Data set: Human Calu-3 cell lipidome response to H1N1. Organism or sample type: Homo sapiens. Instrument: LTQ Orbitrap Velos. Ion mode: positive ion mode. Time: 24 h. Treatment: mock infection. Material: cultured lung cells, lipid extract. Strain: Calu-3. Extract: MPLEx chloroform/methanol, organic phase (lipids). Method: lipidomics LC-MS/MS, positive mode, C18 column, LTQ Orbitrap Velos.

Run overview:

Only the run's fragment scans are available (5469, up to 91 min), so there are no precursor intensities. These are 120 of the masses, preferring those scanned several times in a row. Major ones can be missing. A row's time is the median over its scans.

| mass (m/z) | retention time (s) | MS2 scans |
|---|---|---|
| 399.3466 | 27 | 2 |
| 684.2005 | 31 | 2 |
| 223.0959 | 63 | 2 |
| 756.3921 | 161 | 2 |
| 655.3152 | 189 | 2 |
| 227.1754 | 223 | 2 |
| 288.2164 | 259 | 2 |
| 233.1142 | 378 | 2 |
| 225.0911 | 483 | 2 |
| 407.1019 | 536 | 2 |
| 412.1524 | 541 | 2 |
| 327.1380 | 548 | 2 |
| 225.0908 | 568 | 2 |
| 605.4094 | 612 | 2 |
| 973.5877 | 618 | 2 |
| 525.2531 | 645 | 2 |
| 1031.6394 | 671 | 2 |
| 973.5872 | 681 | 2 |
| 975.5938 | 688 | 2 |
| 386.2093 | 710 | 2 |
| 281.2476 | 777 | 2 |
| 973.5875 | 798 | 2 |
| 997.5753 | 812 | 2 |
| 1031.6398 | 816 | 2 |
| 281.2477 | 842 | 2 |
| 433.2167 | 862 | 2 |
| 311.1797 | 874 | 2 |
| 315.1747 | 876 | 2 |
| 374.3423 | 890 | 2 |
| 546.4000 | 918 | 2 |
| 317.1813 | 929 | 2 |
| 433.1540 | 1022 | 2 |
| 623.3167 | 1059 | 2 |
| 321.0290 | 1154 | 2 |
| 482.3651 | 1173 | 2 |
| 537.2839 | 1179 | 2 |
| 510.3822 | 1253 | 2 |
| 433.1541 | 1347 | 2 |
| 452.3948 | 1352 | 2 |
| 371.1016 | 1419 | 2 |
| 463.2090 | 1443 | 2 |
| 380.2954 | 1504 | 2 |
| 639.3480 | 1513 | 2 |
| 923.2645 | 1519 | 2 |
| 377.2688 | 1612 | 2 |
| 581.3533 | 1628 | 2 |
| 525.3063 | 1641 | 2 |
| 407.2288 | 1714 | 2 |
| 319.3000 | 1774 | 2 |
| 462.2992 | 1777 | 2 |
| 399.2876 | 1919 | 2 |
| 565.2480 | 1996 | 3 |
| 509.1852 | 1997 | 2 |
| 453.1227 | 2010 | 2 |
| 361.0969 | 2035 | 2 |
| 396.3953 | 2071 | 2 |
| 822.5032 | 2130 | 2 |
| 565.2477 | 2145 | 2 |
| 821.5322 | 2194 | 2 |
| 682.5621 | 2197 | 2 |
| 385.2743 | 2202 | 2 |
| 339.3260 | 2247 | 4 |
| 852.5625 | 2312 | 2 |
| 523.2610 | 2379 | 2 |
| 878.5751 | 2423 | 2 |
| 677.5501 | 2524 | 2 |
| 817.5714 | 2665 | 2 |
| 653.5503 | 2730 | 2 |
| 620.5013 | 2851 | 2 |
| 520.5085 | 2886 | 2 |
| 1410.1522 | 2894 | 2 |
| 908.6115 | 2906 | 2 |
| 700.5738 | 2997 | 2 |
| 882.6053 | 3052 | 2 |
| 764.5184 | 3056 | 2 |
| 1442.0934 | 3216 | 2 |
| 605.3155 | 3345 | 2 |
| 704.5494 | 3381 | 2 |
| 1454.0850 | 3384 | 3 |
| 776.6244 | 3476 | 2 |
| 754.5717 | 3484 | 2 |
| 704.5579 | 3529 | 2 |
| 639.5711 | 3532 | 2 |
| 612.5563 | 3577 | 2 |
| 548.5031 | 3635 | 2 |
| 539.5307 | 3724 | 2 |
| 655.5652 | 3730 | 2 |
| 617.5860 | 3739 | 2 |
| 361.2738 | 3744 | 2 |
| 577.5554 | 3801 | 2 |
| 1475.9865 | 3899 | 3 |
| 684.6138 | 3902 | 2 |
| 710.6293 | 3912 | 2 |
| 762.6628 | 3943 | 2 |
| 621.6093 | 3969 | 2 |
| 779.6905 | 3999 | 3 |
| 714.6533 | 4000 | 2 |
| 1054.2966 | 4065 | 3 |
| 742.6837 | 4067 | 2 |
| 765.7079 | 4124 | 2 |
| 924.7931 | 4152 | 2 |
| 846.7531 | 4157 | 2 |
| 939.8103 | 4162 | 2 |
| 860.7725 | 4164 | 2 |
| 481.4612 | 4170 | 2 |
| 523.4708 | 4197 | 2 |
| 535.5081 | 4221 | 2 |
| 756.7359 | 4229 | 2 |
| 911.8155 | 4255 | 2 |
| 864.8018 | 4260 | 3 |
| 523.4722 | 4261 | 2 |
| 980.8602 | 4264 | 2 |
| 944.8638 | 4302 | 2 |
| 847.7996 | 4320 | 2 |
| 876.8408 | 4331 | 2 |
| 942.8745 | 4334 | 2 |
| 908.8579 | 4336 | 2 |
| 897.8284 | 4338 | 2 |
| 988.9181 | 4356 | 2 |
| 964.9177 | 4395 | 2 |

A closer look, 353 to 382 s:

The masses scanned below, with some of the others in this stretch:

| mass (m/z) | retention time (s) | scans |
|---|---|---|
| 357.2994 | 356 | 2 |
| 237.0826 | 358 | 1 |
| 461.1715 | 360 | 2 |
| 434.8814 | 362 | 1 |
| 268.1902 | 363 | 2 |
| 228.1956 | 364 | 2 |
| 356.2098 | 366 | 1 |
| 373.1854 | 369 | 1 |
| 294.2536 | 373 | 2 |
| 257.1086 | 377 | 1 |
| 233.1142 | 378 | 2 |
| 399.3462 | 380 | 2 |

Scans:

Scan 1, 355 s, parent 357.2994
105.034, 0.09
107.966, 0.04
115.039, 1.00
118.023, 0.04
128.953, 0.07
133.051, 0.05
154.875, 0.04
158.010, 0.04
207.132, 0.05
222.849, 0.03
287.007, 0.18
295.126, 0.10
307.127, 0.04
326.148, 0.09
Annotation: C21H41O4+; most likely C21H40O4 as [M+H]+. No structure assigned. Estimated probability 0.91. Class: Fatty Acyls. A better scan would help confirm this.
Assigned peaks:
- 105.034 = C7H5O+
- 115.039 = C5H7O3+

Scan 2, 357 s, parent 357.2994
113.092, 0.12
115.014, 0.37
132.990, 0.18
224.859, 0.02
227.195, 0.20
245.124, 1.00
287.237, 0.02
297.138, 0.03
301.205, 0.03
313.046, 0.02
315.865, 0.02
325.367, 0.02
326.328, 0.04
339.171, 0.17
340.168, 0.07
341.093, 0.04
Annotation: Composition C21H41O4+; not identified further. A better scan would help confirm this. Some main peaks are unassigned, so the spectrum may be mixed.

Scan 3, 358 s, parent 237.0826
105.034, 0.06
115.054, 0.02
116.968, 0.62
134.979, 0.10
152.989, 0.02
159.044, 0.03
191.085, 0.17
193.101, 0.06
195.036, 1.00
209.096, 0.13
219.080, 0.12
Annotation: Reads as inorganic or metal-containing ion. A better scan would help confirm this. Estimated probability 0.91.

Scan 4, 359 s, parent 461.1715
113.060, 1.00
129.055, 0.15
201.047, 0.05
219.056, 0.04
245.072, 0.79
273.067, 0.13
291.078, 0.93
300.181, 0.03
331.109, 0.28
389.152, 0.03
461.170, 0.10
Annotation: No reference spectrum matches. Tentative formulas, best first: C24H30O7P+, score 0.75. If right, neutral C24H29O7P, [M+H]+. Assuming C24H30O7P+: peaks explained: 331.109 C18H20O4P+, 291.078 C15H16O4P+, 273.067 C15H14O3P+, 129.055 C6H9O3+, 113.060 C6H9O2+.

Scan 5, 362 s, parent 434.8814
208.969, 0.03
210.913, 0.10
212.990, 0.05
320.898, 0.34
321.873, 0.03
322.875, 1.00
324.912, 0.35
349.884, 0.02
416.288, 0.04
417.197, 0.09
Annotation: Reads as inorganic or metal-containing ion. A better scan would help confirm this. Estimated probability 0.60.

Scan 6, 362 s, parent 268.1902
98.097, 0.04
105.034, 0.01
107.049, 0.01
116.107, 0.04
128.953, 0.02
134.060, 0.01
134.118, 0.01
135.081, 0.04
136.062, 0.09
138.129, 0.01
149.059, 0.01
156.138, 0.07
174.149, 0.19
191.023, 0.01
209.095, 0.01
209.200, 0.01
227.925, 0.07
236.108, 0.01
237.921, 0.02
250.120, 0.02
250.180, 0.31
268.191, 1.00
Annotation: C15H26NO3+; most likely C15H25NO3 as [M+H]+. No structure assigned. Estimated probability 0.96. Class: Phenol ethers.
Ranked candidates for C15H25NO3 [M+H]+:
- CC(O)CN(CC(C)O)CC(C)Oc1ccccc1 (in silico) 0.14
- CC(O)CN(CC(C)O)C(C)COc1ccccc1 (in silico) 0.05
- none of these 0.81
Assigned peaks:
- 98.097 = C6H12N+ (C9H14O3 lost)
- 116.107 = C6H14NO+ (C9H12O2 lost)
- 135.081 = C9H11O+ (C6H15NO2 lost)
- 156.138 = C9H18NO+ (C6H8O2 lost)
- 174.149 = C9H20NO2+ (C6H6O lost)
- 250.180 = C15H24NO2+ (H2O lost)
- 268.191 = precursor

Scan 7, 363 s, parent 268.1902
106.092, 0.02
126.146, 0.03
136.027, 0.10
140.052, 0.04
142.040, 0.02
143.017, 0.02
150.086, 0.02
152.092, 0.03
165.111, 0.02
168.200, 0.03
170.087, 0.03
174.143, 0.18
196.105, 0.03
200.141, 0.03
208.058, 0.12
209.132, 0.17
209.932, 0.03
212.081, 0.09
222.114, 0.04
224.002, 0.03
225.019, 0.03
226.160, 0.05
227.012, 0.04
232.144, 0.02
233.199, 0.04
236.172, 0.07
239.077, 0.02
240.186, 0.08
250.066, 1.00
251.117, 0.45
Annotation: Ion formula probably C15H26NO3+. Some main peaks are unassigned, so the spectrum may be mixed.

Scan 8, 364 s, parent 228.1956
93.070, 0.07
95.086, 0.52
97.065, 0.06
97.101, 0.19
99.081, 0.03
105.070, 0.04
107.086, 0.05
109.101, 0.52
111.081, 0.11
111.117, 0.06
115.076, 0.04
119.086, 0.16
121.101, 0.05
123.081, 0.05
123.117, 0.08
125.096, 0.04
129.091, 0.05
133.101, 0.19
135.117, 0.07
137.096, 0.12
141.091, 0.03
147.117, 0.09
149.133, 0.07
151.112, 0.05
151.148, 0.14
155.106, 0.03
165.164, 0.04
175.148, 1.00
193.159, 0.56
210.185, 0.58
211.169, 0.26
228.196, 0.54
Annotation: Composition C13H26NO2+; not identified further. Estimated probability 1.00. Class: Fatty Acyls.
Assigned peaks:
- 93.070 = C7H9+
- 95.086 = C7H11+ (C6H15NO2 lost)
- 97.065 = C6H9O+ (C7H17NO lost)
- 97.101 = C7H13+ (C6H13NO2 lost)
- 107.086 = C8H11+
- 109.101 = C8H13+ (C5H13NO2 lost)
- 111.081 = C7H11O+ (C6H15NO lost)
- 111.117 = C8H15+ (C5H11NO2 lost)
- 119.086 = C9H11+
- 121.101 = C9H13+
- 123.081 = C8H11O+
- 123.117 = C9H15+ (C4H11NO2 lost)
- 129.091 = C7H13O2+ (C6H13N lost)
- 133.101 = C10H13+
- 135.117 = C10H15+
- 147.117 = C11H15+
- 149.133 = C11H17+
- 151.112 = C10H15O+
- 151.148 = C11H19+ (C2H7NO2 lost)
- 175.148 = C13H19+ (2 H2O + NH3 lost)
- 193.159 = C13H21O+ (H2O + NH3 lost)
- 210.185 = C13H24NO+ (H2O lost)
- 211.169 = C13H23O2+ (NH3 lost)
- 228.196 = precursor

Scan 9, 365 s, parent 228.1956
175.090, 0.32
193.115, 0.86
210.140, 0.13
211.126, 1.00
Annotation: Ion formula probably C13H26NO2+. A better scan would help confirm this. Some main peaks are unassigned, so the spectrum may be mixed.

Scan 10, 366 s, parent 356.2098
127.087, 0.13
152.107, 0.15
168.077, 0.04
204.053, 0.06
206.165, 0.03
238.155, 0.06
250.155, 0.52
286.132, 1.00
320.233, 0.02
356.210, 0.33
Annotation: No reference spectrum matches. Tentative formulas, best first: C17H31N3O3P+, score 0.18. Fragments with one fitting formula: 152.107 C9H14NO+, 127.087 C6H11N2O+.

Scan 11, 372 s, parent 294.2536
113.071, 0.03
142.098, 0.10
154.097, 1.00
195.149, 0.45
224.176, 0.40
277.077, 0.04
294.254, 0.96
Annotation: Ion formula probably C17H32N3O+. Estimated probability 0.50.
Assigned peaks:
- 142.098 = C6H12N3O+ (C11H20 lost)
- 154.097 = C7H12N3O+ (C10H20 lost)
- 195.149 = C11H19N2O+ (C6H13N lost)
- 224.176 = C12H22N3O+ (C5H10 lost)
- 294.254 = precursor

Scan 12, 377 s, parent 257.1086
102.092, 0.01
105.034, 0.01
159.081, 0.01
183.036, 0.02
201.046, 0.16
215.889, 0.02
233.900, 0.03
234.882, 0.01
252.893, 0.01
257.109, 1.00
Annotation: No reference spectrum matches. Tentative formulas, best first: C15H14FN2O+, score 0.69. If right, neutral C15H13FN2O, [M+H]+. Assuming C15H14FN2O+: assigned ions: 201.046 C11H6FN2O+, 159.081 C11H11O+, 105.034 C7H5O+. Mass differences fit C4H8 to 201.046.

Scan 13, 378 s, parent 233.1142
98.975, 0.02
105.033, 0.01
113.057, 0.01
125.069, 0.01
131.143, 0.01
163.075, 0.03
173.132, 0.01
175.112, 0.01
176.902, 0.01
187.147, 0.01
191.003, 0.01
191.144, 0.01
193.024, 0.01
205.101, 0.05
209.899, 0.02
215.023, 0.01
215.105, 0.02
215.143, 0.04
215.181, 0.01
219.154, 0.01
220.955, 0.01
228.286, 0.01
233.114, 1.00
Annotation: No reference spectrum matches. No formula scored well.

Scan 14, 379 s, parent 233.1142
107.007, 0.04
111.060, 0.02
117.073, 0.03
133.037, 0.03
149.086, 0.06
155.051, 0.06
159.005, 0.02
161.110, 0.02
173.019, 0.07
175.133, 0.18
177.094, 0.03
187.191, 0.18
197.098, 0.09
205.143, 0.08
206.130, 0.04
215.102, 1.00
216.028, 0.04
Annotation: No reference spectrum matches. Tentative formulas, best first: C9H17N2O5+, score 0.16.

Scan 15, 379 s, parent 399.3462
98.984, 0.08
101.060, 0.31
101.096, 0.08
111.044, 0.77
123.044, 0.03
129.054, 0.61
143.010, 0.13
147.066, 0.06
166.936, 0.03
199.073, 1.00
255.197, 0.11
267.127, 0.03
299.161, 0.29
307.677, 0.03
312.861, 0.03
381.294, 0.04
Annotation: Composition C24H47O4+; not identified further. Estimated probability 0.97. Class: Fatty Acyls.
Assigned peaks:
- 101.060 = C5H9O2+
- 101.096 = C6H13O+
- 111.044 = C6H7O2+
- 129.054 = C6H9O3+
- 147.066 = C6H11O4+

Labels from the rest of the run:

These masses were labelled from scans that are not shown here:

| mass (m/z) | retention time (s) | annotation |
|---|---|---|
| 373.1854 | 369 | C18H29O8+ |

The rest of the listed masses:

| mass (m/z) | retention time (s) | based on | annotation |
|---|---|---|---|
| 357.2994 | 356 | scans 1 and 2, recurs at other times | probably C21H40O4 [M+H]+ (perhaps background, or a peak's tail) |
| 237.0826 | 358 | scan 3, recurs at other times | probably an inorganic or metal-containing ion (perhaps background, or a peak's tail) |
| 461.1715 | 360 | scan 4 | unassigned |
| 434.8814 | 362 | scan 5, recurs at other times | probably an inorganic or metal-containing ion (perhaps background, or a peak's tail) |
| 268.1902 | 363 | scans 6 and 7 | probably C15H25NO3 [M+H]+ |
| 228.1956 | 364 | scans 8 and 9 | C13H26NO2+ |
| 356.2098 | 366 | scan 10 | unassigned |
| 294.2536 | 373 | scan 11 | tentatively C17H32N3O+ |
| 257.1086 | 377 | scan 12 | unassigned |
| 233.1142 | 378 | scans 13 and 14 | unassigned |
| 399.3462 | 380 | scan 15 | C24H47O4+ |